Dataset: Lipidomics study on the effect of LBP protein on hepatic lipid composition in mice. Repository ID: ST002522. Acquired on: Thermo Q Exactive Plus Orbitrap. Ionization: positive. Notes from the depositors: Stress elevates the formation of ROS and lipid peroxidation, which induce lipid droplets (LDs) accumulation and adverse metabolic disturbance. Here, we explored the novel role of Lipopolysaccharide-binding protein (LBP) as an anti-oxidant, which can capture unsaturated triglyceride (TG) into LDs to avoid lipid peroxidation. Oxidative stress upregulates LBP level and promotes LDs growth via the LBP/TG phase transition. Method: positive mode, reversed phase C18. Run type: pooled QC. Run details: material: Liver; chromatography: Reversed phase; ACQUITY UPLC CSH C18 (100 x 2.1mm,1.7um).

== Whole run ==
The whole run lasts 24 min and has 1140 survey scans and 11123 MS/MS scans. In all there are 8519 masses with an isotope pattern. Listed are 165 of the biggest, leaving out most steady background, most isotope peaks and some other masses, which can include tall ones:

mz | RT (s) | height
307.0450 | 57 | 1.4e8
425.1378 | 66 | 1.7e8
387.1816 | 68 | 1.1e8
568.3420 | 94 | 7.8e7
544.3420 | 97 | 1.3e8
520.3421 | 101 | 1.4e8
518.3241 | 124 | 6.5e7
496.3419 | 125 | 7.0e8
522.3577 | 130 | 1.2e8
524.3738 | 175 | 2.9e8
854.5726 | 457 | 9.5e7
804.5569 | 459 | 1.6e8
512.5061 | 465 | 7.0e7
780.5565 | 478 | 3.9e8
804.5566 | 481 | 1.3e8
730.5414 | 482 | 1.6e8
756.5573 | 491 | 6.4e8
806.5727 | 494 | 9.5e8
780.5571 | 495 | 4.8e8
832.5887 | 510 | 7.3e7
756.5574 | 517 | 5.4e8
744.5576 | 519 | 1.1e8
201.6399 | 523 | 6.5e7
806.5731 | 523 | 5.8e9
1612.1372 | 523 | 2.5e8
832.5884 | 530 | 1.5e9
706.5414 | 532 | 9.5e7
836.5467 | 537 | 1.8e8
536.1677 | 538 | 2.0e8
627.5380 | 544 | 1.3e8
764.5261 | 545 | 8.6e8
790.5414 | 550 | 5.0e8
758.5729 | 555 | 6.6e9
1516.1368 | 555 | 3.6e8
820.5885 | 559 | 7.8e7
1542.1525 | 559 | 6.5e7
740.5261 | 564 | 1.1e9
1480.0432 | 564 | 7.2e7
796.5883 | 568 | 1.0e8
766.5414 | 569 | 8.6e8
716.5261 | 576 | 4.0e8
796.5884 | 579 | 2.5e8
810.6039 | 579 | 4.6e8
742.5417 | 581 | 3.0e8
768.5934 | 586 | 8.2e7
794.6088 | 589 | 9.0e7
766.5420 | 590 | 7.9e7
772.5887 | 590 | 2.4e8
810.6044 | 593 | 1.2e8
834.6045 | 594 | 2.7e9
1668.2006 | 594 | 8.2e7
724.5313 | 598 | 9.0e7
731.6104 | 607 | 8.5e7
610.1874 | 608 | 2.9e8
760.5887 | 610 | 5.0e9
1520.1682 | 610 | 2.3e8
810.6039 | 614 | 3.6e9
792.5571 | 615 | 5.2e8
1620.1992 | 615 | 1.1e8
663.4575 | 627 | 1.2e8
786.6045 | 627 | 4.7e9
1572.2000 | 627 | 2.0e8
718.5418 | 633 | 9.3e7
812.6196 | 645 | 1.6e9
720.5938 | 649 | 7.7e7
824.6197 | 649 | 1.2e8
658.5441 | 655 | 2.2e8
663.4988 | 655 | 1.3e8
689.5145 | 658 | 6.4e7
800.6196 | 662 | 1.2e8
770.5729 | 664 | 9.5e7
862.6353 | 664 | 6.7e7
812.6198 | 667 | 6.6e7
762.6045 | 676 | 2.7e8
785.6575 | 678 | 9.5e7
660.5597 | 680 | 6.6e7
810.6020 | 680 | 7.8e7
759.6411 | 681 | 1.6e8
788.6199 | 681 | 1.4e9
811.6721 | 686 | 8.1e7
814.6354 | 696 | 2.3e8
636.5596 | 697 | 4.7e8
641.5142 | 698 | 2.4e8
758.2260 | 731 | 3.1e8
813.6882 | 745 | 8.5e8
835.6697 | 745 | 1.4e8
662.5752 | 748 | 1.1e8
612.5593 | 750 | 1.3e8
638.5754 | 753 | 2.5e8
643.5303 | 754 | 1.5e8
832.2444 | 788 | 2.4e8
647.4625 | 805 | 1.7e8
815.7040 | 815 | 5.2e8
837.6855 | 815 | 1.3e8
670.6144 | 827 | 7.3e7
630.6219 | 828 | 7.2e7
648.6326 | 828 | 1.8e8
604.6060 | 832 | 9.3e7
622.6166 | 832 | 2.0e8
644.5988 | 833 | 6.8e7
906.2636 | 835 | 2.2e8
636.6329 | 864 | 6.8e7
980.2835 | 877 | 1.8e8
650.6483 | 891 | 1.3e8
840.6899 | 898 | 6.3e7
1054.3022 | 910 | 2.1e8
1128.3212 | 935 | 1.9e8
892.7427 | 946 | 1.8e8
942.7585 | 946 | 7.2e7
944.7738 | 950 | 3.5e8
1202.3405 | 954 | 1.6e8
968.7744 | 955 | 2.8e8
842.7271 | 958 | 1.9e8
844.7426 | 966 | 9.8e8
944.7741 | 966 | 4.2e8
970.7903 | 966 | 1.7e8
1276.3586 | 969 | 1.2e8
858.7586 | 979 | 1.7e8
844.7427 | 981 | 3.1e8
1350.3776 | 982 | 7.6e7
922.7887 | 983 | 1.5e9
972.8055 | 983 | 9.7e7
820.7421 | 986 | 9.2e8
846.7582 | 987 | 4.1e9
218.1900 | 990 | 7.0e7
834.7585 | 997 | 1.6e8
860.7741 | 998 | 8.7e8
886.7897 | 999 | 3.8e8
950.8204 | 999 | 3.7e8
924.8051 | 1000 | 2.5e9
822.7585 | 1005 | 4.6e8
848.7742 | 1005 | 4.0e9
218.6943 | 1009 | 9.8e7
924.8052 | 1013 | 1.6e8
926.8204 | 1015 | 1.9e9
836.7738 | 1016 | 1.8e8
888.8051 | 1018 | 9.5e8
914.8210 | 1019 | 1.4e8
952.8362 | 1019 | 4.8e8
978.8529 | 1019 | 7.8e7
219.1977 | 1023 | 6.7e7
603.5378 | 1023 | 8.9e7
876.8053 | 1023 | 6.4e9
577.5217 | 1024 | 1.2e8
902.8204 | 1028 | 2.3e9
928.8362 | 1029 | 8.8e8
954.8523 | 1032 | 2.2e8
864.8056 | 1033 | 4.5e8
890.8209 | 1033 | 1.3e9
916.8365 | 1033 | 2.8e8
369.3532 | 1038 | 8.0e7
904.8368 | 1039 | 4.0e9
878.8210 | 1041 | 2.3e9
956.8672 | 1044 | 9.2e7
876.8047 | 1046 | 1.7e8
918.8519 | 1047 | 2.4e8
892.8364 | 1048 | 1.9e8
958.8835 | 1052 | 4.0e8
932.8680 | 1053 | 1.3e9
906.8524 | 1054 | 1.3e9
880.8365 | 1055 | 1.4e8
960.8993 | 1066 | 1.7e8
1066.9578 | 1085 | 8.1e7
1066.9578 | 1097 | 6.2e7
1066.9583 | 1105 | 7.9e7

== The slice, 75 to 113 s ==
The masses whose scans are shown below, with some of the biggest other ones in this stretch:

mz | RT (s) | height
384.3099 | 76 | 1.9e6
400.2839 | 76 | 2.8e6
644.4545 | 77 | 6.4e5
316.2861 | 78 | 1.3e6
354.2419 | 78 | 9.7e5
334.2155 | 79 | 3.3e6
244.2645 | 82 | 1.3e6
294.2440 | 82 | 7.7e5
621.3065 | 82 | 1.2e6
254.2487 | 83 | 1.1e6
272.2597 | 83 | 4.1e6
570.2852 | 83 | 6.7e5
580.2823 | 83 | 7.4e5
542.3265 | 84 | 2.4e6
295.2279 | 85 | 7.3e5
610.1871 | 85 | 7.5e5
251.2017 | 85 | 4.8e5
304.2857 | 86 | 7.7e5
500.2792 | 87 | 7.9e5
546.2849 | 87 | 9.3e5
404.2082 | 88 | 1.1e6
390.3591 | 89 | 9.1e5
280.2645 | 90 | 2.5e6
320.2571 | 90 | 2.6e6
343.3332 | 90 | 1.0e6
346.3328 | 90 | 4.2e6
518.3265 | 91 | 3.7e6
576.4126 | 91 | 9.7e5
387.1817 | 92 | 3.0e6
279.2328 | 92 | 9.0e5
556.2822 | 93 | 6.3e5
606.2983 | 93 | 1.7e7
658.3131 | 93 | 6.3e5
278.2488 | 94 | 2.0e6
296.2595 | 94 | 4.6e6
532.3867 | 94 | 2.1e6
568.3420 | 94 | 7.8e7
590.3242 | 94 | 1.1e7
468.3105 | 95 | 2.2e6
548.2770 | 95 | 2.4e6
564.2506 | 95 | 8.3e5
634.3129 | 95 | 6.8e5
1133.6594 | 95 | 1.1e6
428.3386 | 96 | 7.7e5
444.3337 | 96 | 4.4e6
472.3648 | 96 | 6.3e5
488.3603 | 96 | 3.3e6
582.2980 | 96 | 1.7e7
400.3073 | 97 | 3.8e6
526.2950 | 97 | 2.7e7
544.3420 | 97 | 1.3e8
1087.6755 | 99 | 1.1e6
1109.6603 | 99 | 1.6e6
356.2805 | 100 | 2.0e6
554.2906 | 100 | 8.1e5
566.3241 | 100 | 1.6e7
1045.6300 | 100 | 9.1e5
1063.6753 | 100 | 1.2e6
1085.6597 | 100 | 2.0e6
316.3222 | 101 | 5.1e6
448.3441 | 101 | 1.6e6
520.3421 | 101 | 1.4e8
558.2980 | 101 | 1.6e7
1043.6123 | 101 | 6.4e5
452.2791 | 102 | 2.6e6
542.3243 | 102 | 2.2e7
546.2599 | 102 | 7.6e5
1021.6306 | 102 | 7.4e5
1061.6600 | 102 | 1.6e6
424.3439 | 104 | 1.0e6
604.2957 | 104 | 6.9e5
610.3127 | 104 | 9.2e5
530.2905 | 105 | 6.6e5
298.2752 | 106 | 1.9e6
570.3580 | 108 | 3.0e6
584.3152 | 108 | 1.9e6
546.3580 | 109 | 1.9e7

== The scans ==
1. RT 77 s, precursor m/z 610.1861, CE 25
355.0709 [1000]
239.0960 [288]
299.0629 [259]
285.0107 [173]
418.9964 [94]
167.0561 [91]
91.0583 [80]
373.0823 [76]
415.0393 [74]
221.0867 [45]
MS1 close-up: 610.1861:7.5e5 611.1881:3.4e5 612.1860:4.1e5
Reads as siloxane background ion.

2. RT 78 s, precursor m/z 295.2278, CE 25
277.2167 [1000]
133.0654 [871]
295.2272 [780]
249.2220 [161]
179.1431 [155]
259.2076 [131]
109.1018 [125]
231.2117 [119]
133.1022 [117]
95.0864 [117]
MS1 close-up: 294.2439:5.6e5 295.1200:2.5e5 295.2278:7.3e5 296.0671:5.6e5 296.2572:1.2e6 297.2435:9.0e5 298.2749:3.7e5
Neutral losses: 2 H2O to 259.2076, CH2O2 to 249.2220, CH2O2 + H2O to 231.2117. Fragments with one fitting formula: 133.1022 C10H13+, 109.1018 C8H13+, 95.0864 C7H11+.

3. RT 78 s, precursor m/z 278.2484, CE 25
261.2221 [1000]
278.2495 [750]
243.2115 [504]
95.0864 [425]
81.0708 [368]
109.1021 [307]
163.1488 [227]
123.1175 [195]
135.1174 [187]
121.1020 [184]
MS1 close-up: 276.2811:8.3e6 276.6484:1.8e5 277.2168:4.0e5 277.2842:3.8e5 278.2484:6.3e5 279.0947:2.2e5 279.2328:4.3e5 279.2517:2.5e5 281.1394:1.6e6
Ion formula C18H32NO+; adduct and structure open.
Peak formulas, by exact mass:
- 278.2495: C18H32NO+ precursor
- 163.1488: C12H19+
- 135.1174: C10H15+
- 123.1175: C9H15+
- 121.1020: C9H13+
- 109.1021: C8H13+
- 95.0864: C7H11+
- 81.0708: C6H9+

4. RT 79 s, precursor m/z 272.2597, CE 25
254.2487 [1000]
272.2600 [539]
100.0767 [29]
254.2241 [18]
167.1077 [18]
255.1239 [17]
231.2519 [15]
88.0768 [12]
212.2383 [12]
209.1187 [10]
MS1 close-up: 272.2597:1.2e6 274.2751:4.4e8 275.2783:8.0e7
Ion formula C16H34NO2+; adduct and structure open. This scan alone may not settle the call.

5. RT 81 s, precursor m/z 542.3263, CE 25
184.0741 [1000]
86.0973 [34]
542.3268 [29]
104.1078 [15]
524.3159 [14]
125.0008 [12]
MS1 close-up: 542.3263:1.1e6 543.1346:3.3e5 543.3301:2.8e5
Ion formula C28H49NO7P+; adduct and structure open. Likely class: Glycerophospholipids. This scan alone may not settle the call.
Peak formulas, by exact mass:
- 542.3268: C28H49NO7P+ precursor
- 184.0741: C5H15NO4P+

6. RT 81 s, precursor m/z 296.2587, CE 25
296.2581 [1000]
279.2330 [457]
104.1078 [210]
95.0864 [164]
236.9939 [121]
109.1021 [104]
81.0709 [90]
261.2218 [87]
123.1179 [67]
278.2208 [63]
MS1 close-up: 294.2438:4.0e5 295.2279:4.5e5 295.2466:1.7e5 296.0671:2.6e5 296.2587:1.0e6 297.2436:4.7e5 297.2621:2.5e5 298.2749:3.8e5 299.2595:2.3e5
Neutral losses: NH3 to 279.2330, H2O + NH3 to 261.2218. Fragments with one fitting formula: 123.1179 C9H15+, 109.1021 C8H13+, 104.1078 C5H14NO+, 95.0864 C7H11+, 81.0709 C6H9+. Possible markers: 104.1078 (choline).

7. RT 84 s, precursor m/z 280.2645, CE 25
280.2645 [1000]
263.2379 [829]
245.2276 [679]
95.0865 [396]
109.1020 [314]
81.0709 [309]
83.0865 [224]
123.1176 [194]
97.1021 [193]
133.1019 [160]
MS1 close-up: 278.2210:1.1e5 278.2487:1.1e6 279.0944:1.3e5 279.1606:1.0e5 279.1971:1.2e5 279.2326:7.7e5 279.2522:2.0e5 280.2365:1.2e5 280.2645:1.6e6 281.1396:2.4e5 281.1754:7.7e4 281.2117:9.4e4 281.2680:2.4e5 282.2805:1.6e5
Ion formula C18H34NO+; adduct and structure open.
Peak formulas, by exact mass:
- 280.2645: C18H34NO+ precursor
- 245.2276: C18H29+ (loss of H2O + NH3)
- 133.1019: C10H13+
- 123.1176: C9H15+
- 109.1020: C8H13+
- 97.1021: C7H13+
- 95.0865: C7H11+
- 83.0865: C6H11+
- 81.0709: C6H9+

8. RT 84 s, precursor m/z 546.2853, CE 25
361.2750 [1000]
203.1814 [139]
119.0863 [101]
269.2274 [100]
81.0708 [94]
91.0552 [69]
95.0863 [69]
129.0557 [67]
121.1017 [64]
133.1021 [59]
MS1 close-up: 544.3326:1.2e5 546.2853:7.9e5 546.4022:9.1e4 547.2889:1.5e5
Ion formula C26H45NO9P+; adduct and structure open.

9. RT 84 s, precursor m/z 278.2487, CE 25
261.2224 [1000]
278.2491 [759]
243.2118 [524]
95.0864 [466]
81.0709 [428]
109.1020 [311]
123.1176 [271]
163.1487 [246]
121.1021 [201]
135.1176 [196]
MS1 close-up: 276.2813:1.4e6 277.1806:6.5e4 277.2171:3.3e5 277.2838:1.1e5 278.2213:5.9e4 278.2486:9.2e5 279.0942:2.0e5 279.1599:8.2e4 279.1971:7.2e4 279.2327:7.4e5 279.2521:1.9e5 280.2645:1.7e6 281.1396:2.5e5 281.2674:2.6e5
Ion formula C18H32NO+; adduct and structure open.
Peak formulas, by exact mass:
- 278.2491: C18H32NO+ precursor
- 243.2118: C18H27+ (loss of H2O + NH3)
- 163.1487: C12H19+
- 135.1176: C10H15+
- 123.1176: C9H15+
- 121.1021: C9H13+
- 109.1020: C8H13+
- 95.0864: C7H11+
- 81.0709: C6H9+

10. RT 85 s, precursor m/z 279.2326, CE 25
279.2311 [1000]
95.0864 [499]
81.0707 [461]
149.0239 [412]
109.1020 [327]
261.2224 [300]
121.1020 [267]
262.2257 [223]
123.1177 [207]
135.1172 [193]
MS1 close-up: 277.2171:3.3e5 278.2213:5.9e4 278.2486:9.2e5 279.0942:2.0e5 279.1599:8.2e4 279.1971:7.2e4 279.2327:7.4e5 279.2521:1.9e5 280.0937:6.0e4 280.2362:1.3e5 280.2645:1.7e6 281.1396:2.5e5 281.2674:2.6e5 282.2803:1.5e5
Ion formula C18H31O2+; adduct and structure open. Likely class: Fatty Acyls.
Peak formulas, by exact mass:
- 279.2311: C18H31O2+ precursor
- 135.1172: C10H15+
- 123.1177: C9H15+
- 121.1020: C9H13+
- 109.1020: C8H13+
- 95.0864: C7H11+
- 81.0707: C6H9+

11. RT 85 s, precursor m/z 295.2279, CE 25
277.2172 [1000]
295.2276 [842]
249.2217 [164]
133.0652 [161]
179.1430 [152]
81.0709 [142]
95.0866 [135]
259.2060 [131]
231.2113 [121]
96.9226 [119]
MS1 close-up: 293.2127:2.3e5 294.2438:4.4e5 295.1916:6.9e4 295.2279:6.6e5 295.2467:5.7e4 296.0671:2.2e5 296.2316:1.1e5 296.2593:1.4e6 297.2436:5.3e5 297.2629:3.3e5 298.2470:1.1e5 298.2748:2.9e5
Ion formula C18H31O3+; adduct and structure open.

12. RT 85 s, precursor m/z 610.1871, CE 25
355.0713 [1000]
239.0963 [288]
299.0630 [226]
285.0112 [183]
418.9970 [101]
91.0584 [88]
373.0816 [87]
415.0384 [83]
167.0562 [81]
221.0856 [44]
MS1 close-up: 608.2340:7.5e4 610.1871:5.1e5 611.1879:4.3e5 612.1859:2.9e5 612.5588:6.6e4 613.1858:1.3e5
Reads as siloxane background ion.

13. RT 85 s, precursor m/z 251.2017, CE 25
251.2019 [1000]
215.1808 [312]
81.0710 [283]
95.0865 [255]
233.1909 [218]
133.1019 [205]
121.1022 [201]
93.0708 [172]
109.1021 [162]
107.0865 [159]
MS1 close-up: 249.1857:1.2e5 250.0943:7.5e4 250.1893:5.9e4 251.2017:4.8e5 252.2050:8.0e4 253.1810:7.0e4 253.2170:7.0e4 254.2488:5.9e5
Ion formula C16H27O2+; adduct and structure open.
Peak formulas, by exact mass:
- 251.2019: C16H27O2+ precursor
- 215.1808: C16H23+ (loss of 2 H2O)
- 133.1019: C10H13+
- 121.1022: C9H13+
- 109.1021: C8H13+
- 107.0865: C8H11+
- 95.0865: C7H11+
- 93.0708: C7H9+
- 81.0710: C6H9+

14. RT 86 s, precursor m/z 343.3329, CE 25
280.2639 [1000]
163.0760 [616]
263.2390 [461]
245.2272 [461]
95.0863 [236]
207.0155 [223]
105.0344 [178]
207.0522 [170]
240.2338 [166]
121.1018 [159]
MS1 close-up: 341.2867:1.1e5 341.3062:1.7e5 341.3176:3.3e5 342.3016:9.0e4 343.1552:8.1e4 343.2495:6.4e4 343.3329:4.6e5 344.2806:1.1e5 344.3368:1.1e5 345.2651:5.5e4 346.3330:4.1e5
Fragments with one fitting formula: 121.1018 C9H13+, 95.0863 C7H11+.

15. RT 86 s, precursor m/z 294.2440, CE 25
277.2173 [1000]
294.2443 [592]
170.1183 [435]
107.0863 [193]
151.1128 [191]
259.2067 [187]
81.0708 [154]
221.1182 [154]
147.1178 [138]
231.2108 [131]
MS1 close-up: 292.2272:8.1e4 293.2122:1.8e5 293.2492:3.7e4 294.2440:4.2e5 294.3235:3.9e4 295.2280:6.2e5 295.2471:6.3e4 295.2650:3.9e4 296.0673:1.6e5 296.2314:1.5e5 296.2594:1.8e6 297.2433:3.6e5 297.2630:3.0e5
Ion formula C18H32NO2+; adduct and structure open.
Peak formulas, by exact mass:
- 294.2443: C18H32NO2+ precursor
- 170.1183: C9H16NO2+
- 151.1128: C10H15O+
- 147.1178: C11H15+
- 107.0863: C8H11+
- 81.0708: C6H9+

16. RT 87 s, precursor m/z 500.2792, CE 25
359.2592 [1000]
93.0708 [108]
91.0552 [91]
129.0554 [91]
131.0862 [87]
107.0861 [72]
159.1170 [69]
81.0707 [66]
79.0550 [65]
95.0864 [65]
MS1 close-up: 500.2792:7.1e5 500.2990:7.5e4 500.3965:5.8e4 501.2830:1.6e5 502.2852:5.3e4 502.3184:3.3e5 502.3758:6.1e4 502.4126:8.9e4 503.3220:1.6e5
lysophosphatidylethanolamine; LPE 20:5; C25H42NO7P; [M+H]+. The chain is known only by its carbons and double bonds.
Peak formulas, by exact mass:
- 131.0862: C10H11+
- 129.0554: C6H9O3+
- 107.0861: C8H11+
- 95.0864: C7H11+
- 93.0708: C7H9+
- 91.0552: C7H7+
- 81.0707: C6H9+
- 79.0550: C6H7+

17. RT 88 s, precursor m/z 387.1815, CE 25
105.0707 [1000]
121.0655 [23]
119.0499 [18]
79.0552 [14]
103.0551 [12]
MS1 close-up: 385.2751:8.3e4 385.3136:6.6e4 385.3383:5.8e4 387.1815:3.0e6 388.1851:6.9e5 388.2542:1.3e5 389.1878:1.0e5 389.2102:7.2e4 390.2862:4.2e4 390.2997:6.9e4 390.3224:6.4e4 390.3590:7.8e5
Tentatively Cc1ccc(C2OC3COC(c4ccc(C)cc4)OC3C(C(O)CO)O2)cc1 (C22H26O6, [M+H]+).
Peak formulas, by exact mass:
- 105.0707: C8H9+
Candidates for C22H26O6 [M+H]+, with the chance of each:
- Cc1ccc(C2OC3COC(c4ccc(C)cc4)OC3C(C(O)CO)O2)cc1 (0.59)
- something else (0.41)

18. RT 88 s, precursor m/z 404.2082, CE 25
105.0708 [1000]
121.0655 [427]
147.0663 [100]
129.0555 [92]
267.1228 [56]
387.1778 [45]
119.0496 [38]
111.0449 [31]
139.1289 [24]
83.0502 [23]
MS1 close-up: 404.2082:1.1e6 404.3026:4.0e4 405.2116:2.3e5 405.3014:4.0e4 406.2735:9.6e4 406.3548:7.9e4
Likely formula C22H26O6 ([M+NH4]+, ion C22H30NO6+).
Peak formulas, by exact mass:
- 147.0663: C6H11O4+
- 129.0555: C6H9O3+
- 121.0655: C8H9O+
- 105.0708: C8H9+
Candidates for C22H26O6 [M+NH4]+, with the chance of each:
- Cc1ccc(C2OC3COC(c4ccc(C)cc4)OC3C(C(O)CO)O2)cc1 (0.47)
- Cc1ccc(C2OCC(C(O)C(O)C3COC(c4ccc(C)cc4)O3)O2)cc1 (0.09)
- Cc1ccccc1C1OC2COC(c3ccccc3C)OC2C(C(O)CO)O1 (0.04)
- Cc1ccc(C2OCC(C3OC(c4ccc(C)cc4)OC3C(O)CO)O2)cc1 (0.03)
- something else (0.37)

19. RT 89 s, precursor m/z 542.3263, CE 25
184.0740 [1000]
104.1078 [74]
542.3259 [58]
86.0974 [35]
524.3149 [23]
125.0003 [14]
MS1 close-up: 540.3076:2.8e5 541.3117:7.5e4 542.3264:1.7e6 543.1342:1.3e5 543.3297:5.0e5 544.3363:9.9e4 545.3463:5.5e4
Level 3: LPC 20:5 | C28H48NO7P | [M+H]+. Double-bond position and branching are not determined.
Peak formulas, by exact mass:
- 542.3259: C28H49NO7P+ precursor
- 184.0740: C5H15NO4P+
- 104.1078: C5H14NO+

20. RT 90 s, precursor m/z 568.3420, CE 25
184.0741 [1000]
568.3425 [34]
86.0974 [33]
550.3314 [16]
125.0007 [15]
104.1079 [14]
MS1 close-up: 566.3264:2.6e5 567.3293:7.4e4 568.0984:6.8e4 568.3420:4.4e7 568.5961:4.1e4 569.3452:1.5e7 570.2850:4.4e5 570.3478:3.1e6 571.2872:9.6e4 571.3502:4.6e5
C30H50NO7P, seen as [M+H]+: LPC 22:6. Double-bond position and branching are not determined.
Peak formulas, by exact mass:
- 568.3425: C30H51NO7P+ precursor
- 184.0741: C5H15NO4P+
- 125.0007: C2H6O4P+
- 104.1079: C5H14NO+
- 86.0974: C5H12N+

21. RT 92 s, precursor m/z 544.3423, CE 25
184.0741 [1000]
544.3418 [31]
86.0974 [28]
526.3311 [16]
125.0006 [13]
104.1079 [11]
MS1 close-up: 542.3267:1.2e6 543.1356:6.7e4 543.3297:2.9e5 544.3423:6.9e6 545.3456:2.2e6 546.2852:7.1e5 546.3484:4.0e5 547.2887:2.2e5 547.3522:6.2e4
Likely formula C28H50NO7P ([M+H]+, ion C28H51NO7P+). Likely class: Glycerophospholipids.
Peak formulas, by exact mass:
- 544.3418: C28H51NO7P+ precursor
- 184.0741: C5H15NO4P+

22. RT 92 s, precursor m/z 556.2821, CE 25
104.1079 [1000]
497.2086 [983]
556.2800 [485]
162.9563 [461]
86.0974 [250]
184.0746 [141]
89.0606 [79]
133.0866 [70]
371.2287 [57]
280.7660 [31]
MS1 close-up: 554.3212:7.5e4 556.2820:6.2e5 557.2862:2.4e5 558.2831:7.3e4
Probably LPC 18:3, C26H48NO7P, as [M+K]+. Another ion of the same compound would help confirm this.
Peak formulas, by exact mass:
- 556.2800: C26H48KNO7P+ precursor
- 497.2086: C23H39KO7P+ (loss of C3H9N)
- 162.9563: C2H5KO4P+
- 104.1079: C5H14NO+
- 86.0974: C5H12N+

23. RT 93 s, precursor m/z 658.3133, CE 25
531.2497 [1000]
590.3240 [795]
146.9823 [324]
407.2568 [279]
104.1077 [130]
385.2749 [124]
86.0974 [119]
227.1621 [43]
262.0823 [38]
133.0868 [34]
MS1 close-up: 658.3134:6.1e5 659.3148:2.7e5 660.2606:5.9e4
Fragments with one fitting formula: 104.1077 C5H14NO+, 86.0974 C5H12N+.

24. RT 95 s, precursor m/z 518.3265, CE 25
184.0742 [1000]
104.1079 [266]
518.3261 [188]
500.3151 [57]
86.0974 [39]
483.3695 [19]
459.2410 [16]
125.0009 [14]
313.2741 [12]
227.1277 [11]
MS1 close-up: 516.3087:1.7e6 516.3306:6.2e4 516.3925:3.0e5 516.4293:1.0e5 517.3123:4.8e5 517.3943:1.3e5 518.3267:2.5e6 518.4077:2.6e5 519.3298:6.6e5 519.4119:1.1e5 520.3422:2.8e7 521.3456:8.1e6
Comes out with scan 22, and together they fit one molecule, C26H48NO7P, as [M+K]+ there and [M+H]+ here. Level 3: LPC 18:3 | C26H48NO7P | [M+H]+.
Peak formulas, by exact mass:
- 518.3261: C26H49NO7P+ precursor
- 184.0742: C5H15NO4P+
- 104.1079: C5H14NO+

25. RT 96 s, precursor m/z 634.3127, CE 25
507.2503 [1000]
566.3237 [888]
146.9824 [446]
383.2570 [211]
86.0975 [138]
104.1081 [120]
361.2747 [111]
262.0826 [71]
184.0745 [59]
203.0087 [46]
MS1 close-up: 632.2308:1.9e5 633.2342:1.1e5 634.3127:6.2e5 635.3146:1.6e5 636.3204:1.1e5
Fragments with one fitting formula: 104.1081 C5H14NO+, 86.0975 C5H12N+.

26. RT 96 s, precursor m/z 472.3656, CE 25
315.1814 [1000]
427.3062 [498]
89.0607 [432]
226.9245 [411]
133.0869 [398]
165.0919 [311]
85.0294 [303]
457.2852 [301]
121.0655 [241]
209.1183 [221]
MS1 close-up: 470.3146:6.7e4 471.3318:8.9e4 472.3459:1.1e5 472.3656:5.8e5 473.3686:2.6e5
Likely formula C26H46O6 ([M+NH4]+, ion C26H50NO6+).

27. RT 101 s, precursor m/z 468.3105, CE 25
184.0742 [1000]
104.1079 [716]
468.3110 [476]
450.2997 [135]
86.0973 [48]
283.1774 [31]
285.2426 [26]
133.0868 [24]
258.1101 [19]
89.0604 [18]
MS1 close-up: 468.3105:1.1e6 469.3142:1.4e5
[M+H]+ of LPC 14:0, C22H46NO7P (rule-based lipid annotation). The spectrum gives chain length, not branching or attachment site.
Peak formulas, by exact mass:
- 468.3110: C22H47NO7P+ precursor
- 184.0742: C5H15NO4P+
- 104.1079: C5H14NO+
- 86.0973: C5H12N+

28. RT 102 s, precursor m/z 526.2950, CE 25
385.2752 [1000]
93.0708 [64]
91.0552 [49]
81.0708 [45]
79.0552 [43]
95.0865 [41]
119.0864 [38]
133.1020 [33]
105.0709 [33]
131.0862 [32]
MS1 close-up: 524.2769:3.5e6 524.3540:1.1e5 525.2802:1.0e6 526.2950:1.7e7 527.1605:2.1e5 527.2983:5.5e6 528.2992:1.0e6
lysophosphatidylethanolamine; LPE 22:6; C27H44NO7P; [M+H]+.
Peak formulas, by exact mass:
- 95.0865: C7H11+
- 93.0708: C7H9+
- 91.0552: C7H7+
- 81.0708: C6H9+
- 79.0552: C6H7+

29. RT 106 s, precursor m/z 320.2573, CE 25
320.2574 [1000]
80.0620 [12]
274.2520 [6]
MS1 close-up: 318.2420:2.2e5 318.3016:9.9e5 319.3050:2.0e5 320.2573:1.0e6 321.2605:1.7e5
Ion formula C18H35NNaO2+; adduct and structure open. Likely class: Fatty Acyls. Another ion of the same compound would help confirm this.
Peak formulas, by exact mass:
- 320.2574: C18H35NNaO2+ precursor
- 274.2520: C17H33NNa+ (loss of CH2O2)

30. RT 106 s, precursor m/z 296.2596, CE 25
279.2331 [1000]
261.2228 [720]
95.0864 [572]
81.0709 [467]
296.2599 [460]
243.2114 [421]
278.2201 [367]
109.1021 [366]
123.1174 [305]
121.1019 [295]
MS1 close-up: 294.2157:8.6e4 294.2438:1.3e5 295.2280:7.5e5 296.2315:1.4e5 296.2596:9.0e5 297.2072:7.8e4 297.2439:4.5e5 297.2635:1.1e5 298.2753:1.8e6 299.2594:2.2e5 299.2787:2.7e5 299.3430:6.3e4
Ion formula C18H34NO2+; adduct and structure open.
Peak formulas, by exact mass:
- 296.2599: C18H34NO2+ precursor
- 279.2331: C18H31O2+ (loss of NH3)
- 261.2228: C18H29O+ (loss of H2O + NH3)
- 123.1174: C9H15+
- 121.1019: C9H13+
- 109.1021: C8H13+
- 95.0864: C7H11+
- 81.0709: C6H9+

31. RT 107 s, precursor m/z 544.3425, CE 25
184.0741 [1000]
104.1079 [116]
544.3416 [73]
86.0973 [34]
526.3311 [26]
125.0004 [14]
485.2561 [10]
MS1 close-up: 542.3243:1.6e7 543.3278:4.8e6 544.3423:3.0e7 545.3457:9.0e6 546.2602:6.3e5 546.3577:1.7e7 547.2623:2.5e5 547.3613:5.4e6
Level 3: LPC 20:4 | C28H50NO7P | [M+H]+. The chain is known only by its carbons and double bonds.
Peak formulas, by exact mass:
- 544.3416: C28H51NO7P+ precursor
- 184.0741: C5H15NO4P+
- 104.1079: C5H14NO+

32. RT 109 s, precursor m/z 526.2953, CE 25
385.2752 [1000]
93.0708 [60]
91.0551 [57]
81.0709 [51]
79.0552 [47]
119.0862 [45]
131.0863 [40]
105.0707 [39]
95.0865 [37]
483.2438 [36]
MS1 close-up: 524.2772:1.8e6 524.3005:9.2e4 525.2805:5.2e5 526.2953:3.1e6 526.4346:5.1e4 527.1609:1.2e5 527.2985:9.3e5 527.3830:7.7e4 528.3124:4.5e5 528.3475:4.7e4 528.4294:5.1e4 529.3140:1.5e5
lysophosphatidylethanolamine; LPE 22:6; C27H44NO7P; [M+H]+. Double-bond position and branching are not determined.
Peak formulas, by exact mass:
- 131.0863: C10H11+
- 119.0862: C9H11+
- 93.0708: C7H9+
- 91.0551: C7H7+
- 81.0709: C6H9+
- 79.0552: C6H7+

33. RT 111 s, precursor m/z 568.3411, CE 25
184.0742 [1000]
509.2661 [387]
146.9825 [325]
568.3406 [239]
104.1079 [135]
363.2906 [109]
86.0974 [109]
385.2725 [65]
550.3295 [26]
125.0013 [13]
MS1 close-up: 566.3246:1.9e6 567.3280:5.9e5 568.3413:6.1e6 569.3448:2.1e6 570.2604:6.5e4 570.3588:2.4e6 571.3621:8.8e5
Ion formula C28H52NNaO7P+; adduct and structure open. Likely class: Glycerophospholipids. Another ion of the same compound would help confirm this.
Peak formulas, by exact mass:
- 568.3406: C28H52NNaO7P+ precursor
- 509.2661: C25H43NaO7P+ (loss of C3H9N)
- 363.2906: C21H40NaO3+
- 146.9825: C2H5NaO4P+
- 104.1079: C5H14NO+
- 86.0974: C5H12N+

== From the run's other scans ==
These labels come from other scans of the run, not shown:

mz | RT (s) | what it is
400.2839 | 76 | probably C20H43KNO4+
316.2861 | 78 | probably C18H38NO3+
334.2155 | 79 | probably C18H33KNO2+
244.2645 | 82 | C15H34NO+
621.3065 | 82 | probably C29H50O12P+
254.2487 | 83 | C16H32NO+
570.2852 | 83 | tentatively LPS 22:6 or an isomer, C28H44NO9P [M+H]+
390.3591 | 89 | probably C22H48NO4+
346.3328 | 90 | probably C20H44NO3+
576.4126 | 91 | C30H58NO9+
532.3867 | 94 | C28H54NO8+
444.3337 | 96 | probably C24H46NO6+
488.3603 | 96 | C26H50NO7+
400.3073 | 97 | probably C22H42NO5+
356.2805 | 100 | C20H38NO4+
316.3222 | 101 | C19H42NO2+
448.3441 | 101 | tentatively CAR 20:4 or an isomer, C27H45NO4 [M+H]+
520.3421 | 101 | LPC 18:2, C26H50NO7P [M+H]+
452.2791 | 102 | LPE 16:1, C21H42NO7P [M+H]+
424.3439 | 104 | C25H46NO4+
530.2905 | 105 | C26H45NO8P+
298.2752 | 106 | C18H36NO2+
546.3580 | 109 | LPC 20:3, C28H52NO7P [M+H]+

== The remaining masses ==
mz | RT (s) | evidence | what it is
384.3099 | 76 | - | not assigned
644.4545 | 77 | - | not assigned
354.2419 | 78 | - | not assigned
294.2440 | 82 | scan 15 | C18H32NO2+
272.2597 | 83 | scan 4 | probably C16H34NO2+
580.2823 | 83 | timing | probably [M+K]+ of the molecule that gives 542.3265 (LPC 20:5)
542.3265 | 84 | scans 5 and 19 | LPC 20:5, C28H48NO7P [M+H]+
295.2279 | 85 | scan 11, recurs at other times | probably C18H31O3+ (perhaps background, or a peak's tail)
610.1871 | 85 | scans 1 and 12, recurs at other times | probably a siloxane background ion (perhaps background, or a peak's tail)
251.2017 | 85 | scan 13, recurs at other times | C16H27O2+ (perhaps background, or a peak's tail)
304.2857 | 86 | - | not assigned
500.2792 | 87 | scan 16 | LPE 20:5, C25H42NO7P [M+H]+
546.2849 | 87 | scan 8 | probably C26H45NO9P+
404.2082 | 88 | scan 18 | probably C22H26O6 [M+NH4]+
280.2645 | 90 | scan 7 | C18H34NO+
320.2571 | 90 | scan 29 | probably C18H35NNaO2+
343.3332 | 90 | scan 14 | not assigned
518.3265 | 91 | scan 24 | LPC 18:3, C26H48NO7P [M+H]+
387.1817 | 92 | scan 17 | tentatively Cc1ccc(C2OC3COC(c4ccc(C)cc4)OC3C(C(O)CO)O2)cc1, C22H26O6 [M+H]+
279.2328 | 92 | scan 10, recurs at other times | C18H31O2+ (perhaps background, or a peak's tail)
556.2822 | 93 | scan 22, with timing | probably [M+K]+ of the molecule that gives 518.3265 (LPC 18:3)
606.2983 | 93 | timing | probably [M+K]+ of the molecule that gives 568.3420 (putatively LPC 22:6)
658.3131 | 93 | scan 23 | not assigned
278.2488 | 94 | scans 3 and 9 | C18H32NO+
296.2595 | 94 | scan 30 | C18H34NO2+
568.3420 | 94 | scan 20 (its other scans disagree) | putatively LPC 22:6, C30H50NO7P [M+H]+
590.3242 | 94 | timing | probably [M+Na]+ of the molecule that gives 568.3420 (putatively LPC 22:6)
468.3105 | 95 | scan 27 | LPC 14:0, C22H46NO7P [M+H]+
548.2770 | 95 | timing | probably [M+Na]+ of the molecule that gives 526.2950 (LPE 22:6)
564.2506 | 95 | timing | probably [M+K]+ of the molecule that gives 526.2950 (LPE 22:6)
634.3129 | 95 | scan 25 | not assigned
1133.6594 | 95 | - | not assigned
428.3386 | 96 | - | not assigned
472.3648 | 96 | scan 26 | probably C26H46O6 [M+NH4]+
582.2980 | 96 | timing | probably [M+K]+ of the molecule that gives 544.3420 (LPC 20:4)
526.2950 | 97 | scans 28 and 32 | LPE 22:6, C27H44NO7P [M+H]+
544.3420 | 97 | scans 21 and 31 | LPC 20:4, C28H50NO7P [M+H]+
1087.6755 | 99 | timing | probably [2M+H]+ of the molecule that gives 544.3420 (LPC 20:4)
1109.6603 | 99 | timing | probably [2M+Na]+ of the molecule that gives 544.3420 (LPC 20:4)
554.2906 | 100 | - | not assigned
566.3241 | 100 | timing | probably [M+Na]+ of the molecule that gives 544.3420 (LPC 20:4)
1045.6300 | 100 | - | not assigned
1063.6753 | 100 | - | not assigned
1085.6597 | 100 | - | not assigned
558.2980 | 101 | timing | probably [M+K]+ of the molecule that gives 520.3421 (LPC 18:2)
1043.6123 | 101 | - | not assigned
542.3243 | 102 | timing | probably [M+Na]+ of the molecule that gives 520.3421 (LPC 18:2)
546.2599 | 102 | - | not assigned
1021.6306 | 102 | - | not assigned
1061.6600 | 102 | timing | probably [2M+Na]+ of the molecule that gives 520.3421 (LPC 18:2)
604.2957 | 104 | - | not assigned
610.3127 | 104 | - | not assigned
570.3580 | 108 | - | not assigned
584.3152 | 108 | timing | probably [M+K]+ of the molecule that gives 546.3580 (LPC 20:3)

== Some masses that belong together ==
- At 84 s, 2 masses probably come from one molecule, LPC 20:5 (C28H48NO7P): 542.3265 [M+H]+ and 580.2823 [M+K]+.
- At 91 s, 2 masses probably come from one molecule, LPC 18:3 (C26H48NO7P): 518.3265 [M+H]+ and 556.2822 [M+K]+.
- At 94 s, 3 masses probably come from one molecule, putatively LPC 22:6 (C30H50NO7P): 568.3420 [M+H]+, 590.3242 [M+Na]+ and 606.2983 [M+K]+.
- At 97 s, 5 masses probably come from one molecule, LPC 20:4 (C28H50NO7P): 544.3420 [M+H]+, 566.3241 [M+Na]+, 582.2980 [M+K]+, 1087.6755 [2M+H]+ and 1109.6603 [2M+Na]+.
- At 97 s, 3 masses probably come from one molecule, LPE 22:6 (C27H44NO7P): 526.2950 [M+H]+, 548.2770 [M+Na]+ and 564.2506 [M+K]+.
- At 101 s, 4 masses probably come from one molecule, LPC 18:2 (C26H50NO7P): 520.3421 [M+H]+, 542.3243 [M+Na]+, 558.2980 [M+K]+ and 1061.6600 [2M+Na]+.
- At 109 s, 2 masses probably come from one molecule, LPC 20:3 (C28H52NO7P): 546.3580 [M+H]+ and 584.3152 [M+K]+.